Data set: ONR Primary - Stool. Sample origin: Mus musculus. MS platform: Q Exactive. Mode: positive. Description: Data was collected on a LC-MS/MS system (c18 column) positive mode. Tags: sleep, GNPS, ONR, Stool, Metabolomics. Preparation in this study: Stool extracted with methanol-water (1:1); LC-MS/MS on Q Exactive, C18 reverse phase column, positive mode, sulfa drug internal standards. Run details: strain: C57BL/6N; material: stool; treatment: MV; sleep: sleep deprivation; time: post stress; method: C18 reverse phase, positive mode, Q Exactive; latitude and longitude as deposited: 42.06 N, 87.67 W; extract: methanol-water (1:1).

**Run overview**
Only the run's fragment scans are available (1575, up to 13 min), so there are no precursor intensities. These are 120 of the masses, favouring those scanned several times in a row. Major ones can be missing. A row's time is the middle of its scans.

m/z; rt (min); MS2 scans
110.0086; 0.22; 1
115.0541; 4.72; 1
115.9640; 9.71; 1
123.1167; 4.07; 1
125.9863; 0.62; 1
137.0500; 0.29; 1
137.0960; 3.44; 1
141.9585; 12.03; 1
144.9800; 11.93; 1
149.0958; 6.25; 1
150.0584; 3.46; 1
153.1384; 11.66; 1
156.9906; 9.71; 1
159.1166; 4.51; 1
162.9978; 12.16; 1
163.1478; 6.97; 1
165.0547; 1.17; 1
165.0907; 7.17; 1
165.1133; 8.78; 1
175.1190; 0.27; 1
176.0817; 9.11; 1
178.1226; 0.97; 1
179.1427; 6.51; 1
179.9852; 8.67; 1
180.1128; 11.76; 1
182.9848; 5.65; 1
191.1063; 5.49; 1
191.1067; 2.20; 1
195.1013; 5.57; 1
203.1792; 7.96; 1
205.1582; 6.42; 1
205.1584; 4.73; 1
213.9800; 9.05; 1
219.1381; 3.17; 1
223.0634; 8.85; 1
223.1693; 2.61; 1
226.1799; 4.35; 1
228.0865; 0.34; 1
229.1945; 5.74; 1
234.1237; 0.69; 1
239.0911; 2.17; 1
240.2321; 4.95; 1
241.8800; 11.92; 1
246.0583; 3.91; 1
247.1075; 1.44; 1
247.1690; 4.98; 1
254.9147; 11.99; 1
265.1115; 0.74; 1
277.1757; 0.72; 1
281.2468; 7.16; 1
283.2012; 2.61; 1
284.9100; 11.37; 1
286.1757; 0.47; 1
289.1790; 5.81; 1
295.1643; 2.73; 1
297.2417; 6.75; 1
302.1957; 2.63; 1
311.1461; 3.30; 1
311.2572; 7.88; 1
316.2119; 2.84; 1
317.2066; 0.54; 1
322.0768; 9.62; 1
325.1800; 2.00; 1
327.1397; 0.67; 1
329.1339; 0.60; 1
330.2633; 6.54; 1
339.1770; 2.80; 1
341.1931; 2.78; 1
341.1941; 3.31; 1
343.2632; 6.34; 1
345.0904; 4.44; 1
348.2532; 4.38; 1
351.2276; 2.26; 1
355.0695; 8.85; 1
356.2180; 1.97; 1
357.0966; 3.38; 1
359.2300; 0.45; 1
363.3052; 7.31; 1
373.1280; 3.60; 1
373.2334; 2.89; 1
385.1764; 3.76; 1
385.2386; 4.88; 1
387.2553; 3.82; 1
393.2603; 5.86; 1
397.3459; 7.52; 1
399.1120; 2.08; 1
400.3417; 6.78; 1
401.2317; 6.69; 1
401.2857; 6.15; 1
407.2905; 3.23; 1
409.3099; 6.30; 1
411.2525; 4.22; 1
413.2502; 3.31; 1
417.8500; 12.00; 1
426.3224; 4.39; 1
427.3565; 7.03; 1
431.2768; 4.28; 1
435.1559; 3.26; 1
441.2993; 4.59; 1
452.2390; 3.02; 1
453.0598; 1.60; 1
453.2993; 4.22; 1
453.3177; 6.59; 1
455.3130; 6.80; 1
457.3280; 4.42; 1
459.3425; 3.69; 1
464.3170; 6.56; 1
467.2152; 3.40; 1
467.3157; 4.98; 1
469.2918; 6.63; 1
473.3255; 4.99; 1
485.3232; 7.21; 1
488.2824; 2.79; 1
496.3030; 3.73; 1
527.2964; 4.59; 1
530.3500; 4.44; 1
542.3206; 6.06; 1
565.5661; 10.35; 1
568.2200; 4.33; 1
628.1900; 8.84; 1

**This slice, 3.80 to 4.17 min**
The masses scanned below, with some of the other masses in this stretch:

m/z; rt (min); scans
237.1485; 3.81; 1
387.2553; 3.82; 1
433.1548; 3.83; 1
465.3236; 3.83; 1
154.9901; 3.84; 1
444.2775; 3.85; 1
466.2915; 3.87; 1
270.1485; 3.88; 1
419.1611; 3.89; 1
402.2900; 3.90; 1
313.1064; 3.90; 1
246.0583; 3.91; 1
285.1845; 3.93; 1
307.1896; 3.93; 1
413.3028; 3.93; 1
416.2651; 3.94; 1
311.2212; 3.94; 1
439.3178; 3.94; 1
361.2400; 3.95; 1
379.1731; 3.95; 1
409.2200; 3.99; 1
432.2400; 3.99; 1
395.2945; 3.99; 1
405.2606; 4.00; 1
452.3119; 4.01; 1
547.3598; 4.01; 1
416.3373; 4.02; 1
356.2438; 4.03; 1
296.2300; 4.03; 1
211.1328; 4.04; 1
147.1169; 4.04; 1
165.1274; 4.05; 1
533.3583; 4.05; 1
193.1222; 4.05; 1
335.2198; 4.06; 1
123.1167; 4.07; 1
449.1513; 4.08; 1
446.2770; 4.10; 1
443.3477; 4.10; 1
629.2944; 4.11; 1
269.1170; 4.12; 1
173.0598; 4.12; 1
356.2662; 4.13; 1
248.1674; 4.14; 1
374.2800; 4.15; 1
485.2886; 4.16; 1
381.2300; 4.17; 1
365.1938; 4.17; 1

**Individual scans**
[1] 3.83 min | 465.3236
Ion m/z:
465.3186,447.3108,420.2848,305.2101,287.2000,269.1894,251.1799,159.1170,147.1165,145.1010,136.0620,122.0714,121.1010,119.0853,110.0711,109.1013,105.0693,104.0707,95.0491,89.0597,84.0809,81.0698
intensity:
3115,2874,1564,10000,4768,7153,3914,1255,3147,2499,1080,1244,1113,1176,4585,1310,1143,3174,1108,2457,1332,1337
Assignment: By mass alone: 159.1170 C12H15+, 147.1165 C11H15+, 145.1010 C11H13+, 122.0714 C6H8N3+, 121.1010 C9H13+, 119.0853 C9H11+, 110.0711 C5H8N3+, 109.1013 C8H13+, 105.0693 C8H9+, 104.0707 C4H10NO2+, 95.0491 C6H7O+, 89.0597 C4H9O2+, 84.0809 C5H10N+, 81.0698 C6H9+. Commonly read as 110.0711 (histidine immonium), 89.0597 (polyethylene glycol unit), though other structures fit. Formula candidates: C26H46N2O3P+, score 0.20. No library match.

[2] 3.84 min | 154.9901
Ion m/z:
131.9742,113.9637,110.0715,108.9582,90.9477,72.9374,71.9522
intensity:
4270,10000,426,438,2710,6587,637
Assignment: Reads as inorganic or metal-containing ion. Confidence 0.80.

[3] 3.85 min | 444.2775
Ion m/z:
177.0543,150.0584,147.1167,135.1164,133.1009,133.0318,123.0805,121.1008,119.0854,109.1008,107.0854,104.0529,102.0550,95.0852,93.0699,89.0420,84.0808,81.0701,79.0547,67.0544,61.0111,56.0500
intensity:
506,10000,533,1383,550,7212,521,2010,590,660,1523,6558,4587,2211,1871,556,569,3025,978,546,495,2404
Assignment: Formula candidates: C23H42NO5S+, score 0.88. Top candidate: [M+H]+ of C23H41NO5S. If C23H42NO5S+: assigned ions: 177.0543 C10H9O3+, 150.0584 C5H12NO2S+, 147.1167 C11H15+, 135.1164 C10H15+, 133.1009 C10H13+, 133.0318 C5H9O2S+, 123.0805 C8H11O+, 121.1008 C9H13+, 119.0854 C9H11+, 109.1008 C8H13+, 107.0854 C8H11+, 104.0529 C4H10NS+, 102.0550 C4H8NO2+, 95.0852 C7H11+, 93.0699 C7H9+, 89.0420 C4H9S+, 84.0808 C5H10N+, 81.0701 C6H9+, 79.0547 C6H7+, 67.0544 C5H7+, 61.0111 C2H5S+, 56.0500 C3H6N+. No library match.

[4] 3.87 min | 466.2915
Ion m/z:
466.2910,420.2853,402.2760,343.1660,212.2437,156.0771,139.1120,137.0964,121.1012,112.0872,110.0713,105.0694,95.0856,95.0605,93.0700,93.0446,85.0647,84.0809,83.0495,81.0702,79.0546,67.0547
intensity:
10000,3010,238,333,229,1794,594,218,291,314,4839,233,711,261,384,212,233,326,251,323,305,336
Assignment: Precursor loses CH2O2 to 420.2853. By mass alone: 139.1120 C9H15O+, 121.1012 C9H13+, 110.0713 C5H8N3+, 95.0856 C7H11+, 95.0605 C5H7N2+, 93.0700 C7H9+, 84.0809 C5H10N+, 83.0495 C5H7O+, 81.0702 C6H9+, 79.0546 C6H7+, 67.0547 C5H7+. Commonly read as 110.0713 (histidine immonium), though other structures fit. Formula candidates: C24H40N3O6+, score 0.43. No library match.

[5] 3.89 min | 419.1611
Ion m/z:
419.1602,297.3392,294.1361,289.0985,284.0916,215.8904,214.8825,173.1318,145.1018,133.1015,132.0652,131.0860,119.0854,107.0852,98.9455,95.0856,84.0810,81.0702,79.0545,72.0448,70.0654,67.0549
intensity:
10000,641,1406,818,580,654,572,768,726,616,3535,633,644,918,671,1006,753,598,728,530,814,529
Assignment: C19H28N2NaO5S+; most likely C19H28N2O5S as [M+Na]+. No structure assigned. A better scan would help confirm this. Confidence 0.88.
Candidates for C19H28N2O5S [M+Na]+, with the chance of each: CC(C)(CO)C(O)C(=O)NCCC(=O)NCCSC(=O)Cc1ccccc1 (in silico) 0.17; not listed 0.83
Peaks: m/z 67.0549 C5H7+; m/z 70.0654 C4H8N+; m/z 72.0448 C3H6NO+; m/z 79.0545 C6H7+; m/z 81.0702 C6H9+; m/z 84.0810 C5H10N+; m/z 95.0856 C7H11+; m/z 107.0852 C8H11+; m/z 119.0854 C9H11+; m/z 131.0860 C10H11+; m/z 132.0652 C5H10NO3+; m/z 133.1015 C10H13+; m/z 145.1018 C11H13+; m/z 173.1318 C13H17+; m/z 289.0985 C13H18N2NaO2S+; m/z 294.1361 C12H24NO5S+; m/z 419.1602 precursor

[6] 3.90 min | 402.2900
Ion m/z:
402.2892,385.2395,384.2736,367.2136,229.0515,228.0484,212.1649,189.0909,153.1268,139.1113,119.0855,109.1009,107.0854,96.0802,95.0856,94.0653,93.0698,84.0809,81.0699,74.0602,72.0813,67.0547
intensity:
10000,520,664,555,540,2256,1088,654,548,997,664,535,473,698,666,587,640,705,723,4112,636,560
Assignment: By mass alone: 119.0855 C9H11+, 109.1009 C8H13+, 107.0854 C8H11+, 96.0802 C6H10N+, 95.0856 C7H11+, 94.0653 C6H8N+, 93.0698 C7H9+, 84.0809 C5H10N+, 81.0699 C6H9+, 74.0602 C3H8NO+, 72.0813 C4H10N+, 67.0547 C5H7+. Commonly read as 84.0809 (lysine or pipecolate immonium), though other structures fit. No confident formula. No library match.

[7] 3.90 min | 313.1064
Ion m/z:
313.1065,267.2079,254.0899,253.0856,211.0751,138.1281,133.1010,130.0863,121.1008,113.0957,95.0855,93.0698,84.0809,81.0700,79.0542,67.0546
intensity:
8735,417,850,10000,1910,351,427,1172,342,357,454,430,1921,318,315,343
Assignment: Precursor loses C2H4O2 to 253.0856. By mass alone: 130.0863 C6H12NO2+, 84.0809 C5H10N+. Commonly read as 84.0809 (lysine or pipecolate immonium), though other structures fit. Formula candidates: C10H21N2O7S+, score 0.34. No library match.

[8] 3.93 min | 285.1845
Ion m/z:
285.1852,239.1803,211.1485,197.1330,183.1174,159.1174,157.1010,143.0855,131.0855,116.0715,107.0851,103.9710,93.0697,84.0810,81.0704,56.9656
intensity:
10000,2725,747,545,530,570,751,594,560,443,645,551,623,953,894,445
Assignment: Precursor loses CH2O2 to 239.1803. By mass alone: 159.1174 C12H15+, 157.1010 C12H13+, 143.0855 C11H11+, 131.0855 C10H11+, 107.0851 C8H11+, 93.0697 C7H9+, 84.0810 C5H10N+, 81.0704 C6H9+. Commonly read as 84.0810 (lysine or pipecolate immonium), though other structures fit. No confident formula. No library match.

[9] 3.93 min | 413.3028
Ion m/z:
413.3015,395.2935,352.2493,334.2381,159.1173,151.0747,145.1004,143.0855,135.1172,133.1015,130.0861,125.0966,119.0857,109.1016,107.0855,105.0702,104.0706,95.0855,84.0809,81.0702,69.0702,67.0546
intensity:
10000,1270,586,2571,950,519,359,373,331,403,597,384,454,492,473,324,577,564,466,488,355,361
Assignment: Precursor loses H2O to 395.2935. By mass alone: 159.1173 C12H15+, 145.1004 C11H13+, 143.0855 C11H11+, 135.1172 C10H15+, 133.1015 C10H13+, 130.0861 C6H12NO2+, 125.0966 C8H13O+, 119.0857 C9H11+, 109.1016 C8H13+, 107.0855 C8H11+, 105.0702 C8H9+, 104.0706 C4H10NO2+, 95.0855 C7H11+, 84.0809 C5H10N+, 81.0702 C6H9+, 69.0702 C5H9+, 67.0546 C5H7+. Commonly read as 84.0809 (lysine or pipecolate immonium), though other structures fit. No confident formula. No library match.

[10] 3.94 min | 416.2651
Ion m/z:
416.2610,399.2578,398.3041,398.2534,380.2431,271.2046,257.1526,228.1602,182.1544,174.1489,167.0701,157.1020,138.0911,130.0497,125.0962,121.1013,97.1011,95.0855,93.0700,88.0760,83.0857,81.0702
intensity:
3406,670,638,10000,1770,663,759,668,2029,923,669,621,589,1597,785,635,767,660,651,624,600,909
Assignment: Best ion formula, uncertain: C21H38NO7+. Confidence 0.50.
Peaks: m/z 81.0702 C6H9+; m/z 83.0857 C6H11+; m/z 88.0760 C4H10NO+; m/z 93.0700 C7H9+; m/z 95.0855 C7H11+; m/z 97.1011 C7H13+; m/z 121.1013 C9H13+; m/z 125.0962 C8H13O+; m/z 130.0497 C5H8NO3+; m/z 138.0911 C8H12NO+; m/z 157.1020 C12H13+; m/z 167.0701 C9H11O3+; m/z 174.1489 C9H20NO2+; m/z 182.1544 C11H20NO+; m/z 228.1602 C12H22NO3+; m/z 271.2046 C19H27O+; m/z 380.2431 C21H34NO5+ loss of 2 H2O; m/z 398.2534 C21H36NO6+ loss of H2O; m/z 416.2610 precursor

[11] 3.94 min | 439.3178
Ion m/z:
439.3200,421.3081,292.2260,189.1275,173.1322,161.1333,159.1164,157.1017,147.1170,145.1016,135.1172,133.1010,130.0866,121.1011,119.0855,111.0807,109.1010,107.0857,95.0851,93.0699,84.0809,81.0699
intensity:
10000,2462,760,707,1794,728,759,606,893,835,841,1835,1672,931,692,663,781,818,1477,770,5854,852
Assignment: Precursor loses H2O to 421.3081. By mass alone: 173.1322 C13H17+, 159.1164 C12H15+, 157.1017 C12H13+, 147.1170 C11H15+, 145.1016 C11H13+, 135.1172 C10H15+, 133.1010 C10H13+, 130.0866 C6H12NO2+, 121.1011 C9H13+, 119.0855 C9H11+, 111.0807 C7H11O+, 109.1010 C8H13+, 107.0857 C8H11+, 95.0851 C7H11+, 93.0699 C7H9+, 84.0809 C5H10N+, 81.0699 C6H9+. Commonly read as 84.0809 (lysine or pipecolate immonium), though other structures fit. No confident formula. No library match.

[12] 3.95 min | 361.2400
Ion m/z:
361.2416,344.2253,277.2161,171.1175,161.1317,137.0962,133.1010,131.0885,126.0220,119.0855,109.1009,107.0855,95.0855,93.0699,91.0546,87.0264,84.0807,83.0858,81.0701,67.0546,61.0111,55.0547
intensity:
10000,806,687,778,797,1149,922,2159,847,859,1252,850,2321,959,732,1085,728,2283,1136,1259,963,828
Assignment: By mass alone: 171.1175 C13H15+, 161.1317 C12H17+, 137.0962 C9H13O+, 133.1010 C10H13+, 119.0855 C9H11+, 109.1009 C8H13+, 107.0855 C8H11+, 95.0855 C7H11+, 93.0699 C7H9+, 91.0546 C7H7+, 84.0807 C5H10N+, 83.0858 C6H11+, 81.0701 C6H9+, 67.0546 C5H7+, 55.0547 C4H7+. Commonly read as 91.0546 (benzyl or tropylium), 84.0807 (lysine or pipecolate immonium), though other structures fit. No confident formula. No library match.

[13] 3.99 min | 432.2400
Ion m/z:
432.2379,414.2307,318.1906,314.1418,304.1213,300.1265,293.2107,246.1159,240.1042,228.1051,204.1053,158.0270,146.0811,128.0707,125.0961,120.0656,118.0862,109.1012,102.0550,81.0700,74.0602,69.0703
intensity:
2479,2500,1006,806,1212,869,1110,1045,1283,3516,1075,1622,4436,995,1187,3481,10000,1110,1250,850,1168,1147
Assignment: Precursor loses H2O to 414.2307. Formula candidates: C21H38NO6S+, score 0.85. Top candidate: [M+H]+ of C21H37NO6S. If C21H38NO6S+: assigned product ions: 414.2307 C21H36NO5S+, 318.1906 C15H28NO6+, 314.1418 C15H24NO4S+, 304.1213 C13H22NO5S+, 300.1265 C14H22NO4S+, 293.2107 C18H29O3+, 246.1159 C11H20NO3S+, 240.1042 C12H18NO2S+, 228.1051 C11H18NO2S+, 204.1053 C9H18NO2S+, 158.0270 C6H8NO2S+, 146.0811 C6H12NO3+, 128.0707 C6H10NO2+, 125.0961 C8H13O+, 120.0656 C4H10NO3+, 118.0862 C5H12NO2+, 109.1012 C8H13+, 102.0550 C4H8NO2+, 81.0700 C6H9+, 74.0602 C3H8NO+, 69.0703 C5H9+. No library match.

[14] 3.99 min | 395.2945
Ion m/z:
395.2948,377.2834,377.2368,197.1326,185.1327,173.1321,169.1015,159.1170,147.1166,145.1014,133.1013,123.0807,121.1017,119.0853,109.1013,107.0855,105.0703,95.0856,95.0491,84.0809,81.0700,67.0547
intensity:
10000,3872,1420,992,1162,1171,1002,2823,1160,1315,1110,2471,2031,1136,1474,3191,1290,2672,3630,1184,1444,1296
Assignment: Precursor loses H2O to 377.2834. By mass alone: 173.1321 C13H17+, 169.1015 C13H13+, 159.1170 C12H15+, 147.1166 C11H15+, 145.1014 C11H13+, 133.1013 C10H13+, 123.0807 C8H11O+, 121.1017 C9H13+, 119.0853 C9H11+, 109.1013 C8H13+, 107.0855 C8H11+, 105.0703 C8H9+, 95.0856 C7H11+, 95.0491 C6H7O+, 84.0809 C5H10N+, 81.0700 C6H9+, 67.0547 C5H7+. Commonly read as 84.0809 (lysine or pipecolate immonium), though other structures fit. No confident formula. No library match.

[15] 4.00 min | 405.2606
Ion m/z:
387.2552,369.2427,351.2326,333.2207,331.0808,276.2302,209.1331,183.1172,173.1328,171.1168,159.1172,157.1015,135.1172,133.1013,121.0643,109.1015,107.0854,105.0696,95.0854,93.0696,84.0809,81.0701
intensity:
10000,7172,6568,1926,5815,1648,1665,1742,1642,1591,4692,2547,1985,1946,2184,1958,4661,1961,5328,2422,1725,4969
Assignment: By mass alone: 173.1328 C13H17+, 171.1168 C13H15+, 159.1172 C12H15+, 157.1015 C12H13+, 135.1172 C10H15+, 133.1013 C10H13+, 109.1015 C8H13+, 107.0854 C8H11+, 105.0696 C8H9+, 95.0854 C7H11+, 93.0696 C7H9+, 84.0809 C5H10N+, 81.0701 C6H9+. Commonly read as 84.0809 (lysine or pipecolate immonium), though other structures fit. No confident formula. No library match.

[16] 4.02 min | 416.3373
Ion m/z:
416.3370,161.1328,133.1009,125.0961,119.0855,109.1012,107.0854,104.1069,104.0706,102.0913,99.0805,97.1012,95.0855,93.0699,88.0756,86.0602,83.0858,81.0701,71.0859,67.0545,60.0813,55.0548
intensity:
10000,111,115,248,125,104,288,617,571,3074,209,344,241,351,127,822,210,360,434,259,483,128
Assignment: Best ion formula, uncertain: C23H46NO5+. Confidence 0.85.
Peaks: m/z 55.0548 C4H7+; m/z 60.0813 C3H10N+; m/z 67.0545 C5H7+; m/z 71.0859 C5H11+; m/z 81.0701 C6H9+; m/z 83.0858 C6H11+; m/z 86.0602 C4H8NO+; m/z 88.0756 C4H10NO+; m/z 93.0699 C7H9+; m/z 95.0855 C7H11+; m/z 97.1012 C7H13+; m/z 99.0805 C6H11O+; m/z 102.0913 C5H12NO+; m/z 104.0706 C4H10NO2+; m/z 104.1069 C5H14NO+; m/z 107.0854 C8H11+; m/z 119.0855 C9H11+; m/z 125.0961 C8H13O+; m/z 416.3370 precursor

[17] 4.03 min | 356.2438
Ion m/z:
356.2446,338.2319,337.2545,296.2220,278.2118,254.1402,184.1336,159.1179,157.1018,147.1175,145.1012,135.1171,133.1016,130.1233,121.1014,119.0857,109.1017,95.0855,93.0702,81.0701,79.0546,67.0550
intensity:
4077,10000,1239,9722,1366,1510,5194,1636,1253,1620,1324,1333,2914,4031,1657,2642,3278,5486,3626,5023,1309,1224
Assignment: Ion formula C19H34NO5+; adduct and structure open. Confidence 0.92.
Peaks: m/z 67.0550 C5H7+; m/z 79.0546 C6H7+; m/z 81.0701 C6H9+; m/z 93.0702 C7H9+; m/z 95.0855 C7H11+; m/z 109.1017 C8H13+; m/z 119.0857 C9H11+; m/z 121.1014 C9H13+; m/z 130.1233 C7H16NO+; m/z 133.1016 C10H13+; m/z 135.1171 C10H15+; m/z 145.1012 C11H13+; m/z 147.1175 C11H15+; m/z 157.1018 C12H13+; m/z 184.1336 C10H18NO2+; m/z 278.2118 C17H28NO2+ loss of C2H6O3; m/z 296.2220 C17H30NO3+ loss of C2H4O2; m/z 338.2319 C19H32NO4+ loss of H2O; m/z 356.2446 precursor

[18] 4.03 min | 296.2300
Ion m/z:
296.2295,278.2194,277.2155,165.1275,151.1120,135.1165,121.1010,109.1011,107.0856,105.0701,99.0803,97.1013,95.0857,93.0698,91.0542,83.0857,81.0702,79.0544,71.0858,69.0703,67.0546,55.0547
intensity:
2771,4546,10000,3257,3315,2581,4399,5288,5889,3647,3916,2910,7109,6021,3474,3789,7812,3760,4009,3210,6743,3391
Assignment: C18H31O3+; most likely C18H30O3 as [M+H]+. No structure assigned. The selected precursor is its M+1 isotope peak. Confidence 0.86.

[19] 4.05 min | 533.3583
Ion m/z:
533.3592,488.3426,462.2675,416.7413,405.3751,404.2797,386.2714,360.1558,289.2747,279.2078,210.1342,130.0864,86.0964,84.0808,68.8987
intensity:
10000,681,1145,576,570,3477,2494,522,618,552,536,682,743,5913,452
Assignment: Best ion formula, uncertain: C30H49N2O6+. Confidence 0.72.
Peaks: m/z 84.0808 C5H10N+; m/z 86.0964 C5H12N+; m/z 130.0864 C6H12NO2+; m/z 210.1342 C8H20NO5+; m/z 279.2078 C16H27N2O2+; m/z 289.2747 C17H37O3+; m/z 386.2714 C27H34N2+•; m/z 404.2797 C24H38NO4+; m/z 533.3592 precursor

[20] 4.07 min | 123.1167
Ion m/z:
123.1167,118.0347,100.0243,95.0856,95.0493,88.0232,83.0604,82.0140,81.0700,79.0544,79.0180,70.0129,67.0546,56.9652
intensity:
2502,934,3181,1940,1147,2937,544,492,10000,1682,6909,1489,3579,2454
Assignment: Ion formula C9H15+; adduct and structure open. May be an in-source fragment.

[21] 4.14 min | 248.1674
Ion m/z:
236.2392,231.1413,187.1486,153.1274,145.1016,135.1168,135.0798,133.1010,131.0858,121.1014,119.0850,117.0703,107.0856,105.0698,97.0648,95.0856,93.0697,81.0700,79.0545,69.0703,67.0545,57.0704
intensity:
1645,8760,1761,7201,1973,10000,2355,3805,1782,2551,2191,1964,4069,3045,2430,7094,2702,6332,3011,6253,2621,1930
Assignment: Best ion formula, uncertain: C12H26NO2S+. Confidence 0.53.
Peaks: m/z 57.0704 C4H9+; m/z 67.0545 C5H7+; m/z 69.0703 C5H9+; m/z 79.0545 C6H7+; m/z 81.0700 C6H9+; m/z 93.0697 C7H9+; m/z 95.0856 C7H11+; m/z 97.0648 C6H9O+; m/z 105.0698 C8H9+; m/z 107.0856 C8H11+; m/z 117.0703 C9H9+; m/z 119.0850 C9H11+; m/z 121.1014 C9H13+; m/z 131.0858 C10H11+; m/z 133.1010 C10H13+; m/z 135.0798 C9H11O+; m/z 135.1168 C10H15+; m/z 153.1274 C10H17O+; m/z 231.1413 C12H23O2S+ loss of NH3

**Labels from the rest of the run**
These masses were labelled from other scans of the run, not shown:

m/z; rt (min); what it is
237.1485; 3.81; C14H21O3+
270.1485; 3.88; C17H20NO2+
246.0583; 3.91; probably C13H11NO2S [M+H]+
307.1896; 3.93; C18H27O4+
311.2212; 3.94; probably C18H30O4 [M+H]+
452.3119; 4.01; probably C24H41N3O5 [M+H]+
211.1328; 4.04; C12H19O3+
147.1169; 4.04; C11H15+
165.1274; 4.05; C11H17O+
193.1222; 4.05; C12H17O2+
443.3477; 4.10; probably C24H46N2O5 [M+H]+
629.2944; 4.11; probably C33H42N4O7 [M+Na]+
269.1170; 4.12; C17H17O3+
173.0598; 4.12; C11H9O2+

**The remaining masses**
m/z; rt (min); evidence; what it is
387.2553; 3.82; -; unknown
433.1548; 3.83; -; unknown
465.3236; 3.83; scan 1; unknown
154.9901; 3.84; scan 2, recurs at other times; probably an inorganic or metal-containing ion (perhaps background, or a peak's tail)
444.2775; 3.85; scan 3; unknown
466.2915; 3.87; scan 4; unknown
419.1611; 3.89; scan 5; probably C19H28N2O5S [M+Na]+
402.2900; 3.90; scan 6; unknown
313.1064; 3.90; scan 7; unknown
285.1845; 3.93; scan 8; unknown
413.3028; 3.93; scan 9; unknown
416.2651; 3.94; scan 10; tentatively C21H38NO7+
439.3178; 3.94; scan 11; unknown
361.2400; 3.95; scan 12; unknown
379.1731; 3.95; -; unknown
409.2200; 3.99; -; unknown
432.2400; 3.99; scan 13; unknown
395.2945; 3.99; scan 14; unknown
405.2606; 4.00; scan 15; unknown
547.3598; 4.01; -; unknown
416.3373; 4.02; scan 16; tentatively C23H46NO5+
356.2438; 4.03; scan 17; C19H34NO5+
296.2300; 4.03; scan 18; perhaps an isotope peak of C18H31O3+
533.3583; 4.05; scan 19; tentatively C30H49N2O6+
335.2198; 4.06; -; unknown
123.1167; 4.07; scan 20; probably C9H15+
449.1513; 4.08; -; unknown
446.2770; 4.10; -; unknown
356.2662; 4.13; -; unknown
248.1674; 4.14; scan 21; tentatively C12H26NO2S+
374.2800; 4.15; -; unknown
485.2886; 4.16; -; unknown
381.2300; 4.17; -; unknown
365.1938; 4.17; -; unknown